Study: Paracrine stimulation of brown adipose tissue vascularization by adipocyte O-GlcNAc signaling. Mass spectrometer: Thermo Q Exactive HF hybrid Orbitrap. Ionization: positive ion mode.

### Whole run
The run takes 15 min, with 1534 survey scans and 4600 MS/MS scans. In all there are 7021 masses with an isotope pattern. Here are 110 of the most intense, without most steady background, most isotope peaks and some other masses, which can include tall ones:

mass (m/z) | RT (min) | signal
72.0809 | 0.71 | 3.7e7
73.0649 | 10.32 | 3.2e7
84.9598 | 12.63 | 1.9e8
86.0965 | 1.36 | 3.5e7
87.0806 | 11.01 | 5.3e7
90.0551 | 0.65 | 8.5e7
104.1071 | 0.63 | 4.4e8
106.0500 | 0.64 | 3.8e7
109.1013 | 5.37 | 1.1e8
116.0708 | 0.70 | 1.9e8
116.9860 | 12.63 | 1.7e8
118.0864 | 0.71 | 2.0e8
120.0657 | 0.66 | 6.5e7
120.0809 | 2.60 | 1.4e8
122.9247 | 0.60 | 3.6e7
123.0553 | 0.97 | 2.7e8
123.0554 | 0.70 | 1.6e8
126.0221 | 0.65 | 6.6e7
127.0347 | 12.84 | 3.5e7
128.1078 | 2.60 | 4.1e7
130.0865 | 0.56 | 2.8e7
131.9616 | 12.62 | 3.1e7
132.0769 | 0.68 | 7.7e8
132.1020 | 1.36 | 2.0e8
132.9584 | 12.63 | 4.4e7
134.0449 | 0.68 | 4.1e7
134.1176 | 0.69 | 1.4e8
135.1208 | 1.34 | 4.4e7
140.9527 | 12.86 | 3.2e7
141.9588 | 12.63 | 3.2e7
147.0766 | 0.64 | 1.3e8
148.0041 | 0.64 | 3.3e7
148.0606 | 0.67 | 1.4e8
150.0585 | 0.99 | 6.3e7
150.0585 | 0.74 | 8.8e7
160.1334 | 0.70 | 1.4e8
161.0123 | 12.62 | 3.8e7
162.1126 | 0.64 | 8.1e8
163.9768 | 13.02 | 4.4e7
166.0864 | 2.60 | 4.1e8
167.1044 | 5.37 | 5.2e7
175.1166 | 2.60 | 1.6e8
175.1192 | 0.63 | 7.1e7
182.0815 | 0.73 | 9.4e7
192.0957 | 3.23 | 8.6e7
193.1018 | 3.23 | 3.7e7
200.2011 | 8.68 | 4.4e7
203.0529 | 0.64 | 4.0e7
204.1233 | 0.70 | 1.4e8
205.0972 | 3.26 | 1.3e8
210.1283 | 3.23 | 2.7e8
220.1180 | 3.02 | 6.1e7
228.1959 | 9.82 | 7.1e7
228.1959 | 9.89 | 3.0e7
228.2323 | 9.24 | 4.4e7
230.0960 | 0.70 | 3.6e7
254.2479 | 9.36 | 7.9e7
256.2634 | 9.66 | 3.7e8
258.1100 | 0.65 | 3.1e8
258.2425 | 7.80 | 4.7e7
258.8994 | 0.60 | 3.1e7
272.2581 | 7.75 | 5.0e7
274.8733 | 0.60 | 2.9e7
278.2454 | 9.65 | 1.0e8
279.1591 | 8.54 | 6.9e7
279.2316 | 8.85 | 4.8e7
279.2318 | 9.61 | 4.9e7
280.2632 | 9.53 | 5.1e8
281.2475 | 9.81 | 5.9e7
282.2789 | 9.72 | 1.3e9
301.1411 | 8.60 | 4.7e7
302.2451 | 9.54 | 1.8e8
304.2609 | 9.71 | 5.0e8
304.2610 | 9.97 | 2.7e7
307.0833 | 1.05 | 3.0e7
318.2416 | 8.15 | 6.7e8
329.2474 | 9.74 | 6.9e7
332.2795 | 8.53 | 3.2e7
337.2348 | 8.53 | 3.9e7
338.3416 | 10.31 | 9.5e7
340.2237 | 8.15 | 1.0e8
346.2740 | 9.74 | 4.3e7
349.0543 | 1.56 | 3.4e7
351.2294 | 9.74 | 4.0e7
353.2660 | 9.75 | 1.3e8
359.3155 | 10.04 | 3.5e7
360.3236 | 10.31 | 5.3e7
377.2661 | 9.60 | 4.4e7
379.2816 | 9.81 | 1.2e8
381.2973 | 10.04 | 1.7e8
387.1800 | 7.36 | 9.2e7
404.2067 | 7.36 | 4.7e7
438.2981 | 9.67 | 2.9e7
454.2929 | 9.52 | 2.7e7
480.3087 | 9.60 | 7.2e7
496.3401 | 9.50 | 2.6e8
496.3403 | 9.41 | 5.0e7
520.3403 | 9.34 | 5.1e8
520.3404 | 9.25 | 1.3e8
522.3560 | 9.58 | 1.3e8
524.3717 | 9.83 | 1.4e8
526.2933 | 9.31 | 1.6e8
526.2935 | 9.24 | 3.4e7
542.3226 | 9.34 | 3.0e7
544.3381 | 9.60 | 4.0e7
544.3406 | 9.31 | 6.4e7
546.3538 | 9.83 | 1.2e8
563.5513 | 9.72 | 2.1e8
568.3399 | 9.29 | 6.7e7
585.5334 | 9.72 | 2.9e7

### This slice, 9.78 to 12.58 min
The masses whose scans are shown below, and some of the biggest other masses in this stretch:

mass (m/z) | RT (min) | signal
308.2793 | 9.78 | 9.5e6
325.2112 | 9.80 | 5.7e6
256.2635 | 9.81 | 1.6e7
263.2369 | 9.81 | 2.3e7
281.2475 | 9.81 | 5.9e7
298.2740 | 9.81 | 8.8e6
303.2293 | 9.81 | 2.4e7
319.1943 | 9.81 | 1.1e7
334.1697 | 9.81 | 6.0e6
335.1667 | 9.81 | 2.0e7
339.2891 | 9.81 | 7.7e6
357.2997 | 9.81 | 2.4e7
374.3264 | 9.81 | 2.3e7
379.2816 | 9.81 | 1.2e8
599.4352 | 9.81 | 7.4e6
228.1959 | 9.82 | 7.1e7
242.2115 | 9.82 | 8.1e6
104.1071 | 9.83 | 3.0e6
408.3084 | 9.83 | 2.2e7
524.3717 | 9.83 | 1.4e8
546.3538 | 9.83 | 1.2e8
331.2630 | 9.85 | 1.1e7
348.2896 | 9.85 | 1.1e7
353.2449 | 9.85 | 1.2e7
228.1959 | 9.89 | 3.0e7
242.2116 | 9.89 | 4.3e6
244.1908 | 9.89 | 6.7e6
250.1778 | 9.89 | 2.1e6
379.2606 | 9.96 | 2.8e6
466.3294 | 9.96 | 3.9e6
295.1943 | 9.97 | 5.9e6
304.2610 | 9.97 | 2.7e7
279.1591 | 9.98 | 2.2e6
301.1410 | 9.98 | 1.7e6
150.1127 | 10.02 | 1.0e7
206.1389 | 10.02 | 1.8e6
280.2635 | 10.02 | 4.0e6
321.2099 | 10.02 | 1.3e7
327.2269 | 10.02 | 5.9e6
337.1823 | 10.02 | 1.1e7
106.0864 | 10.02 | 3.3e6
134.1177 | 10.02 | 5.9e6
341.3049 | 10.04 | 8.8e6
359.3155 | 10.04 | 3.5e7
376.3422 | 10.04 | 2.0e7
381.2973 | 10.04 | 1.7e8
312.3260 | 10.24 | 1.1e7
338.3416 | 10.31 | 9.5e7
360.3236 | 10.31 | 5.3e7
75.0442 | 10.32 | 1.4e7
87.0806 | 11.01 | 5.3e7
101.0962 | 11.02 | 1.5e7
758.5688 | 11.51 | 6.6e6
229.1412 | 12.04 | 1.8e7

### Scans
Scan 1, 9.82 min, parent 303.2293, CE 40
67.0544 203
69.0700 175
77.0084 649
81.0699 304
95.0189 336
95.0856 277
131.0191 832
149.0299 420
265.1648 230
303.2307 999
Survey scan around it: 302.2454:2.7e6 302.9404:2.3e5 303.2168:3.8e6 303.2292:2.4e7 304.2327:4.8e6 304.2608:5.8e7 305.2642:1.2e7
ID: The ion is C18H32NaO2+. This ion alone may not settle the call.

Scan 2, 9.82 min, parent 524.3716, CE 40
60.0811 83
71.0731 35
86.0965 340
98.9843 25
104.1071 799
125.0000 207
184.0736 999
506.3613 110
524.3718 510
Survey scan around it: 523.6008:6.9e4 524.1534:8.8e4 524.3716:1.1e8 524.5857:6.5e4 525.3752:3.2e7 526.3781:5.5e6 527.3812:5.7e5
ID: [M+H]+ of LPC 18:0, C26H54NO7P (rule-based lipid annotation).
Fragment ions: m/z 524.3718 C26H55NO7P+ precursor; m/z 506.3613 C26H53NO6P+ (loss of H2O); m/z 184.0736 C5H15NO4P+; m/z 125.0000 C2H6O4P+; m/z 104.1071 C5H14NO+; m/z 86.0965 C5H12N+; m/z 60.0811 C3H10N+

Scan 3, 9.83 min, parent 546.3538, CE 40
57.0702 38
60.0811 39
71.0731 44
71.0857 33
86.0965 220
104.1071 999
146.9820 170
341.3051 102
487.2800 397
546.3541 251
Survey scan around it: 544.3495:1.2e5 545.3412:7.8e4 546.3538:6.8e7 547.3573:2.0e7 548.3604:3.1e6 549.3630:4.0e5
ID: Elutes with scan 2, and together they fit one molecule, C26H54NO7P, as [M+H]+ there and [M+Na]+ here. The ion is then C26H54NNaO7P+.
Fragment ions: m/z 546.3541 C26H54NNaO7P+ precursor; m/z 487.2800 C23H45NaO7P+ (loss of C3H9N); m/z 341.3051 C21H41O3+; m/z 146.9820 C2H5NaO4P+; m/z 104.1071 C5H14NO+; m/z 86.0965 C5H12N+

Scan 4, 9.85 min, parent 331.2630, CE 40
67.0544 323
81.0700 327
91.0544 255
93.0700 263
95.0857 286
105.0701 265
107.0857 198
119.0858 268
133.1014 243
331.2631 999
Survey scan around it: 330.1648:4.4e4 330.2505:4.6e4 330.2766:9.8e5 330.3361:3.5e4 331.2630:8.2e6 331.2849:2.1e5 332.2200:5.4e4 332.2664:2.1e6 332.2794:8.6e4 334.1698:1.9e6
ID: The ion is C22H35O2+.
Fragment ions: m/z 331.2631 C22H35O2+ precursor; m/z 133.1014 C10H13+ (loss of C12H22O2); m/z 119.0858 C9H11+; m/z 107.0857 C8H11+; m/z 105.0701 C8H9+; m/z 95.0857 C7H11+; m/z 93.0700 C7H9+; m/z 91.0544 C7H7+; m/z 81.0700 C6H9+; m/z 67.0544 C5H7+

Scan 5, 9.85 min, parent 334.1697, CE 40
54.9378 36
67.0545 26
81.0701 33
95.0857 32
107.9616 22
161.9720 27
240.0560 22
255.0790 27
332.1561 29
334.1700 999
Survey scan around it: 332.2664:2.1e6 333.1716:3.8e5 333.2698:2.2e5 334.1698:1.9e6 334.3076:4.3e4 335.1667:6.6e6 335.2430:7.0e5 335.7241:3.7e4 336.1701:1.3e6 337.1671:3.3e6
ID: No confident formula. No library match.

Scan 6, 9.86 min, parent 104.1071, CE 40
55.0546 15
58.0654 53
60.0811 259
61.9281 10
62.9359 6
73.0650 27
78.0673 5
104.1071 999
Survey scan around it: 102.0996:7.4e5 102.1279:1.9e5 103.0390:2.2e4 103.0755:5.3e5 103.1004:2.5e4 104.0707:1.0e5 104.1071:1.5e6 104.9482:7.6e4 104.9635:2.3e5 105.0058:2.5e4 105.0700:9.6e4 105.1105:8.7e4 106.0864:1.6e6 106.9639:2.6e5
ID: Comes out with scan 2, which has this ion among its fragments, so it may be a piece broken off in the ion source. Without that clue: The ion is C5H14NO+. Possibly formed in the source.
Fragment ions: m/z 104.1071 C5H14NO+ precursor; m/z 73.0650 C4H9O+ (loss of CH5N); m/z 60.0811 C3H10N+ (loss of C2H4O); m/z 58.0654 C3H8N+ (loss of C2H6O); m/z 55.0546 C4H7+

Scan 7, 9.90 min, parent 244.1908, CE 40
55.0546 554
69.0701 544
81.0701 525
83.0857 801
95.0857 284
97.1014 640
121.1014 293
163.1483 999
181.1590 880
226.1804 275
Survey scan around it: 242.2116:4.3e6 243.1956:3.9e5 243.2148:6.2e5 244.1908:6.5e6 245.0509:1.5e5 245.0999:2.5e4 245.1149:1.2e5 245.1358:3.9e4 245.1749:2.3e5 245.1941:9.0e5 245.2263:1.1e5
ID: Likely formula C13H25NO3 ([M+H]+, ion C13H26NO3+).
Fragment ions: m/z 226.1804 C13H24NO2+ (loss of H2O); m/z 181.1590 C12H21O+ (loss of CH5NO2); m/z 163.1483 C12H19+; m/z 121.1014 C9H13+; m/z 97.1014 C7H13+ (loss of C6H13NO3); m/z 95.0857 C7H11+ (loss of C6H15NO3); m/z 83.0857 C6H11+ (loss of C7H15NO3); m/z 81.0701 C6H9+ (loss of C7H17NO3); m/z 69.0701 C5H9+ (loss of C8H17NO3); m/z 55.0546 C4H7+ (loss of C9H19NO3)
Ranked candidates for C13H25NO3 [M+H]+: 0.13 13-amino-13-oxotridecanoic acid, NC(=O)CCCCCCCCCCCC(=O)O (in silico); 0.87 none of these

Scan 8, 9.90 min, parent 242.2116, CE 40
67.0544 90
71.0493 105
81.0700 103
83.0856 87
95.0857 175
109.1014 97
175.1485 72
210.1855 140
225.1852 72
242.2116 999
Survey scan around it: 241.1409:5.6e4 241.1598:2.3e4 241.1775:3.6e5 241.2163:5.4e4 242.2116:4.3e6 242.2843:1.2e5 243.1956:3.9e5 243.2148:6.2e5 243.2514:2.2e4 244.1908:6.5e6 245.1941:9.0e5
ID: The ion is C14H28NO2+.
Fragment ions: m/z 242.2116 C14H28NO2+ precursor; m/z 225.1852 C14H25O2+ (loss of NH3); m/z 210.1855 C13H24NO+ (loss of CH4O); m/z 175.1485 C13H19+; m/z 109.1014 C8H13+ (loss of C6H15NO2); m/z 95.0857 C7H11+ (loss of C7H17NO2); m/z 83.0856 C6H11+ (loss of C8H17NO2); m/z 81.0700 C6H9+ (loss of C8H19NO2); m/z 71.0493 C4H7O+ (loss of C10H21NO); m/z 67.0544 C5H7+ (loss of C9H21NO2)

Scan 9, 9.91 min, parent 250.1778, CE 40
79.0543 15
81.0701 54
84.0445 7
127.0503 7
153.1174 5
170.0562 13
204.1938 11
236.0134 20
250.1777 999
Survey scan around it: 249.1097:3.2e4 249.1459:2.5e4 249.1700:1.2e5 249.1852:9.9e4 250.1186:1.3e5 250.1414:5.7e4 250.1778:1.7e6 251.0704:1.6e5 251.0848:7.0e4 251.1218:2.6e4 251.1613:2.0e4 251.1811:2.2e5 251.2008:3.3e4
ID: No confident formula. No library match.

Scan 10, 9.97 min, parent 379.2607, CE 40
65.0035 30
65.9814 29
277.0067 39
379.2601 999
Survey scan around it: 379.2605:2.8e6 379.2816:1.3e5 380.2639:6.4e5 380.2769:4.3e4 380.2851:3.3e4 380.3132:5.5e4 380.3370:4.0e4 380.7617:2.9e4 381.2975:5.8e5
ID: The ion is C21H40KO3+. This ion alone may not settle the call.

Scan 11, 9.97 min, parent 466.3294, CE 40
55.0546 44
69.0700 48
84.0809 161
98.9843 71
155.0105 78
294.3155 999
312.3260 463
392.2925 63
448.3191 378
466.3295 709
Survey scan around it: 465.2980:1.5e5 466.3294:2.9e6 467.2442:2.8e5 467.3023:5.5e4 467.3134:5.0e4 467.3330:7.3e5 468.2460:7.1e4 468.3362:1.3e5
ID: Likely formula C23H48NO6P ([M+H]+, ion C23H49NO6P+).
Fragment ions: m/z 466.3295 C23H49NO6P+ precursor; m/z 448.3191 C23H47NO5P+ (loss of H2O); m/z 392.2925 C20H43NO4P+ (loss of C3H6O2); m/z 312.3260 C20H42NO+ (loss of C3H7O5P); m/z 294.3155 C20H40N+ (loss of C3H9O6P); m/z 155.0105 C3H8O5P+; m/z 98.9843 H4O4P+; m/z 84.0809 C5H10N+; m/z 69.0700 C5H9+; m/z 55.0546 C4H7+

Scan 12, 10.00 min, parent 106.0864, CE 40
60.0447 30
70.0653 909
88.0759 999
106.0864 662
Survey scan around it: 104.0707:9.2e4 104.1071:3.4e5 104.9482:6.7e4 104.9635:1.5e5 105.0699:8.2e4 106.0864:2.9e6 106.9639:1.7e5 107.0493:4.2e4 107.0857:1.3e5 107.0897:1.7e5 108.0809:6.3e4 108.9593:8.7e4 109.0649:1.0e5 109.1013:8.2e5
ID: Likely Diethanolamine, OCCNCCO (C4H11NO2, [M+H]+).
Fragment ions: m/z 106.0864 C4H12NO2+ precursor; m/z 88.0759 C4H10NO+ (loss of H2O); m/z 70.0653 C4H8N+ (loss of 2 H2O)
Ranked candidates for C4H11NO2 [M+H]+: 0.87 Diethanolamine, OCCNCCO; 0.13 none of these

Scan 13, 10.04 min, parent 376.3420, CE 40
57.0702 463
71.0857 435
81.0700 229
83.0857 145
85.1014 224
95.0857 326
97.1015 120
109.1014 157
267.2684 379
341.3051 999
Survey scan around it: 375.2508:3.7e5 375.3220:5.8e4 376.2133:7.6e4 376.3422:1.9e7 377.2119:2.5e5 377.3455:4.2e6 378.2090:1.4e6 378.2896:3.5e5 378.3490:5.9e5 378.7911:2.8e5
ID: [M+NH4]+ of C21H42O4. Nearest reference: MG 18:0; the fit is partial.
Fragment ions: m/z 341.3051 C21H41O3+ (loss of H2O + NH3); m/z 267.2684 C18H35O+; m/z 109.1014 C8H13+; m/z 97.1015 C7H13+; m/z 95.0857 C7H11+; m/z 85.1014 C6H13+; m/z 83.0857 C6H11+; m/z 81.0700 C6H9+; m/z 71.0857 C5H11+

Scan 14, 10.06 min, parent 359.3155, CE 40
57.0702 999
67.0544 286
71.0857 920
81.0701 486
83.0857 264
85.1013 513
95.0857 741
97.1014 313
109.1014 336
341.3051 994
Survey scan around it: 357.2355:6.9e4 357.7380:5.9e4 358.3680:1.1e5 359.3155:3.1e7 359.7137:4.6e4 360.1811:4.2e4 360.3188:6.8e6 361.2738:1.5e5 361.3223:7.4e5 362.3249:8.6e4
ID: Comes out with scan 13, and together they fit one molecule, C21H42O4, as [M+NH4]+ there and [M+H]+ here. C21H42O4, seen as [M+H]+: MG 18:0. The spectrum gives chain length, not branching or attachment site.
Fragment ions: m/z 341.3051 C21H41O3+ (loss of H2O); m/z 109.1014 C8H13+; m/z 97.1014 C7H13+; m/z 95.0857 C7H11+; m/z 85.1013 C6H13+; m/z 83.0857 C6H11+; m/z 81.0701 C6H9+; m/z 71.0857 C5H11+; m/z 67.0544 C5H7+; m/z 57.0702 C4H9+

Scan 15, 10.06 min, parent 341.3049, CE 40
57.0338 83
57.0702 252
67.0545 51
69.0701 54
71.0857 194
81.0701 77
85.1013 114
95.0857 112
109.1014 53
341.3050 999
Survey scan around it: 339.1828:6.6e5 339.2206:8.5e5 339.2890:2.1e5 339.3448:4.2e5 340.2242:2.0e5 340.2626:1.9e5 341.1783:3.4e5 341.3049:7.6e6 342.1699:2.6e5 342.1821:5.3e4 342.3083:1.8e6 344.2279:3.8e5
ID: Appears at about the same time as scan 14, and the two masses fit one molecule, C21H42O4, as [M+H]+ there and [M+H-H2O]+ here. The ion is then C21H41O3+.
Fragment ions: m/z 341.3050 C21H41O3+ precursor; m/z 109.1014 C8H13+; m/z 95.0857 C7H11+; m/z 85.1013 C6H13+; m/z 81.0701 C6H9+; m/z 71.0857 C5H11+; m/z 69.0701 C5H9+; m/z 67.0545 C5H7+; m/z 57.0702 C4H9+; m/z 57.0338 C3H5O+

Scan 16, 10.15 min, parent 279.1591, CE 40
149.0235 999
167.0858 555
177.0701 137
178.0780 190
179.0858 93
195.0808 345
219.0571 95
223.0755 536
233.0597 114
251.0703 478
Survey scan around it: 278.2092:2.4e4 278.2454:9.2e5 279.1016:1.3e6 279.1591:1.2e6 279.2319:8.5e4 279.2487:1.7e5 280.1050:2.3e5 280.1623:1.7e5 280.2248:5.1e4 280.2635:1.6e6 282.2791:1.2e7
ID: The ion is C16H23O4+.
Fragment ions: m/z 195.0808 C14H11O+; m/z 179.0858 C14H11+; m/z 178.0780 C14H10+•; m/z 177.0701 C14H9+; m/z 167.0858 C13H11+; m/z 149.0235 C8H5O3+ (loss of C8H18O)
Ranked candidates for C16H22O4 [M+H]+: 0.23 Dibutyl phthalate, CCCCOC(=O)c1ccccc1C(=O)OCCCC; 0.08 Diisobutyl phthalate, CC(C)COC(=O)c1ccccc1C(=O)OCC(C)C; 0.05 2-Methyl butyl propyl phthalate, CCCOC(=O)c1ccccc1C(=O)OCC(C)CC; 0.04 Octyl hydrogen phthalate, CCCCCCCCOC(=O)c1ccccc1C(=O)O; 0.60 none of these

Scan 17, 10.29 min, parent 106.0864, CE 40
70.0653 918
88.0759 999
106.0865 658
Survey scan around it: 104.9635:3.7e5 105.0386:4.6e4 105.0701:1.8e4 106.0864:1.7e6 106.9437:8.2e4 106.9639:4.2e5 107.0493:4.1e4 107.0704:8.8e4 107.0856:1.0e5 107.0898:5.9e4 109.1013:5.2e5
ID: Best structure, with high confidence: Diethanolamine, OCCNCCO (C4H11NO2, [M+H]+).
Fragment ions: m/z 106.0865 C4H12NO2+ precursor; m/z 88.0759 C4H10NO+ (loss of H2O); m/z 70.0653 C4H8N+ (loss of 2 H2O)
Ranked candidates for C4H11NO2 [M+H]+: 0.92 Diethanolamine, OCCNCCO; 0.08 none of these

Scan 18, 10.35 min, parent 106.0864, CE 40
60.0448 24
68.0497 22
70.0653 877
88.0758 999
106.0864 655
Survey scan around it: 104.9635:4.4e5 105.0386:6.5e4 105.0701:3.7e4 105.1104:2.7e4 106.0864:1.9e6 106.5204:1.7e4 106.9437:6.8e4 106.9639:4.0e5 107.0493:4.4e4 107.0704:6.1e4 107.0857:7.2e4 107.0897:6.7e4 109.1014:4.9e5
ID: Best structure, with high confidence: Diethanolamine, OCCNCCO (C4H11NO2, [M+H]+).
Fragment ions: m/z 106.0864 C4H12NO2+ precursor; m/z 88.0758 C4H10NO+ (loss of H2O); m/z 70.0653 C4H8N+ (loss of 2 H2O)
Ranked candidates for C4H11NO2 [M+H]+: 0.92 Diethanolamine, OCCNCCO; 0.08 none of these

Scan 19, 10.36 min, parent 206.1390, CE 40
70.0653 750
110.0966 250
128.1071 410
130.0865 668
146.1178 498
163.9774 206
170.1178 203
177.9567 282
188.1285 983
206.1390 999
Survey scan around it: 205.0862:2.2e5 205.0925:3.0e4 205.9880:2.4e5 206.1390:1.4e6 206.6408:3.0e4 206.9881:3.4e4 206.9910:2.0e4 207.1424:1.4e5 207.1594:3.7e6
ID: Likely formula C9H19NO4 ([M+H]+, ion C9H20NO4+). Likely class: Carboxylic acids and derivatives.
Fragment ions: m/z 206.1390 C9H20NO4+ precursor; m/z 188.1285 C9H18NO3+ (loss of H2O); m/z 170.1178 C9H16NO2+ (loss of 2 H2O); m/z 146.1178 C7H16NO2+ (loss of C2H4O2); m/z 130.0865 C6H12NO2+ (loss of C3H8O2); m/z 128.1071 C7H14NO+ (loss of C2H6O3); m/z 110.0966 C7H12N+; m/z 70.0653 C4H8N+ (loss of C5H12O4)

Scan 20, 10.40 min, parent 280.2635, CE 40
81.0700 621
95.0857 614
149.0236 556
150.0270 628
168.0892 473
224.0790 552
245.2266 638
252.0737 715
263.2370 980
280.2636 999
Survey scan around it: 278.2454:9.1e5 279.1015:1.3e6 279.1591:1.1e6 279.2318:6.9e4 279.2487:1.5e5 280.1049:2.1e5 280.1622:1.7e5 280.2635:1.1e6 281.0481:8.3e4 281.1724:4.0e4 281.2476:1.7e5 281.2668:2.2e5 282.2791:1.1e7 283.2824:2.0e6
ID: The ion is C18H34NO+.
Fragment ions: m/z 280.2636 C18H34NO+ precursor; m/z 263.2370 C18H31O+ (loss of NH3); m/z 245.2266 C18H29+ (loss of H2O + NH3); m/z 95.0857 C7H11+ (loss of C11H23NO); m/z 81.0700 C6H9+ (loss of C12H25NO)

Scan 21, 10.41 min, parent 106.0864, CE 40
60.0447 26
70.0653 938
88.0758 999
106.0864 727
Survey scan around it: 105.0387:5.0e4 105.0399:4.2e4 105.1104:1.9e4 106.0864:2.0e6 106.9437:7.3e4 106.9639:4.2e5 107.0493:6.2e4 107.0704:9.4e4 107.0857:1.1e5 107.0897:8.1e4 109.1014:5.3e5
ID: Best structure, with high confidence: Diethanolamine, OCCNCCO (C4H11NO2, [M+H]+). Likely class: Organonitrogen compounds.
Fragment ions: m/z 106.0864 C4H12NO2+ precursor; m/z 88.0758 C4H10NO+ (loss of H2O); m/z 70.0653 C4H8N+ (loss of 2 H2O)
Ranked candidates for C4H11NO2 [M+H]+: 0.92 Diethanolamine, OCCNCCO; 0.08 none of these

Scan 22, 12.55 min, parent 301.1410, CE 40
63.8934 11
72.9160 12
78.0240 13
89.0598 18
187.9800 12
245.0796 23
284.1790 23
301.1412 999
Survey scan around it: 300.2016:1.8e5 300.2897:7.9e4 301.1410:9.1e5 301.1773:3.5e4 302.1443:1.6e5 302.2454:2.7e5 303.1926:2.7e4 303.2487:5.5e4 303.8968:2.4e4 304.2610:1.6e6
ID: Ion formula probably C16H22NaO4+.

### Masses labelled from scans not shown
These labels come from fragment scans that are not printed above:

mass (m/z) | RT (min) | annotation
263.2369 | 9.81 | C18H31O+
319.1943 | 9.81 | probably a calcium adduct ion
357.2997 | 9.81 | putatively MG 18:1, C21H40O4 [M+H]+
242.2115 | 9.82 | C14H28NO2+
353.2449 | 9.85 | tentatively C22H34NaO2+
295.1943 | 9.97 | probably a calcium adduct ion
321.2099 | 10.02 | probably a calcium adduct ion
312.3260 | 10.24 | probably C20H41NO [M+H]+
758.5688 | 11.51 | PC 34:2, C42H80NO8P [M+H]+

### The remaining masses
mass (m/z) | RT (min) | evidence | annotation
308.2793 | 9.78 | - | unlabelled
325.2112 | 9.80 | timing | probably [M+2Na-H]+ of the molecule that gives 303.2293 (C18H32O2)
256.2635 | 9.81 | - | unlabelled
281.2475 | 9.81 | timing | probably [M+H]+ of the molecule that gives 303.2293 (C18H32O2)
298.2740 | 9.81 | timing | probably [M+NH4]+ of the molecule that gives 303.2293 (C18H32O2)
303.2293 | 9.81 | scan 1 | probably C18H32NaO2+, which with 281.2475, 298.2740 and 325.2112 fits [M+Na]+ of C18H32O2
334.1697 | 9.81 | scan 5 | unlabelled
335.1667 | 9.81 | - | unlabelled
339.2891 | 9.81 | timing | probably [M+H-H2O]+ of the molecule that gives 357.2997 (putatively MG 18:1)
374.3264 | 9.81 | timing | probably [M+NH4]+ of the molecule that gives 357.2997 (putatively MG 18:1)
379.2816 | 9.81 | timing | probably [M+Na]+ of the molecule that gives 357.2997 (putatively MG 18:1)
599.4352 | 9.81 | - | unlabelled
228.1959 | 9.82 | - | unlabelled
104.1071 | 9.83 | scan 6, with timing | C5H14NO+, probably an in-source fragment of the molecule that gives 524.3717 (LPC 18:0)
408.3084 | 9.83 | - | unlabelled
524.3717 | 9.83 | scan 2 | LPC 18:0, C26H54NO7P [M+H]+
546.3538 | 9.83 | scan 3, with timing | probably [M+Na]+ of the molecule that gives 524.3717 (LPC 18:0)
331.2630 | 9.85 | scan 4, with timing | probably [M+H]+ of the molecule that gives 353.2449 (tentatively C22H34O2)
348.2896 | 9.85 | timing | probably [M+NH4]+ of the molecule that gives 353.2449 (tentatively C22H34O2)
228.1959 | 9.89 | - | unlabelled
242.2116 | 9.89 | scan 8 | C14H28NO2+
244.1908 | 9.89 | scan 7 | probably C13H25NO3 [M+H]+
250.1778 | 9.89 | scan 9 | unlabelled
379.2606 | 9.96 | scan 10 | probably C21H40KO3+
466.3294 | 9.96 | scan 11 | probably C23H48NO6P [M+H]+
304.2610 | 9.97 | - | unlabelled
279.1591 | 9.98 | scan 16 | C16H23O4+
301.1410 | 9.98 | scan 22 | tentatively C16H22NaO4+
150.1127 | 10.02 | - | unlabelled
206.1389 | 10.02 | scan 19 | probably C9H19NO4 [M+H]+
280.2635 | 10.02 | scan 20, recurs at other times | C18H34NO+ (perhaps background, or a peak's tail)
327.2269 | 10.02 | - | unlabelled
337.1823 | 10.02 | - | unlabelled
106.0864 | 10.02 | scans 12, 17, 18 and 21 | likely Diethanolamine, C4H11NO2 [M+H]+, usually a lab contaminant
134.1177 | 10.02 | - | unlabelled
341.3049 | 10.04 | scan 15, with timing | probably [M+H-H2O]+ of the molecule that gives 359.3155 (putatively MG 18:0)
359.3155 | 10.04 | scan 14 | putatively MG 18:0, C21H42O4 [M+H]+
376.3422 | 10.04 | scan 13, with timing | probably [M+NH4]+ of the molecule that gives 359.3155 (putatively MG 18:0)
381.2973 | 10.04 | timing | probably [M+Na]+ of the molecule that gives 359.3155 (putatively MG 18:0)
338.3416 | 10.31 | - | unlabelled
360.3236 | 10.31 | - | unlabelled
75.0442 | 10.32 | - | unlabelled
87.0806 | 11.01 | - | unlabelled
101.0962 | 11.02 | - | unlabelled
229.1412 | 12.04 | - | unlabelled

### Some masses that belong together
- At 9.81 min, 4 masses probably come from one molecule, putatively MG 18:1 (C21H40O4): 357.2997 [M+H]+, 379.2816 [M+Na]+, 374.3264 [M+NH4]+ and 339.2891 [M+H-H2O]+.
- At 9.81 min, 4 masses probably come from one molecule, C18H32O2: 303.2293 [M+Na]+, 281.2475 [M+H]+, 298.2740 [M+NH4]+ and 325.2112 [M+2Na-H]+.
- At 9.83 min, 3 masses probably come from one molecule, LPC 18:0 (C26H54NO7P): 524.3717 [M+H]+, 546.3538 [M+Na]+ and 104.1071 fragment.
- At 9.85 min, 3 masses probably come from one molecule, C22H34O2: 353.2449 [M+Na]+, 331.2630 [M+H]+ and 348.2896 [M+NH4]+.
- At 10.04 min, 4 masses probably come from one molecule, putatively MG 18:0 (C21H42O4): 359.3155 [M+H]+, 381.2973 [M+Na]+, 376.3422 [M+NH4]+ and 341.3049 [M+H-H2O]+.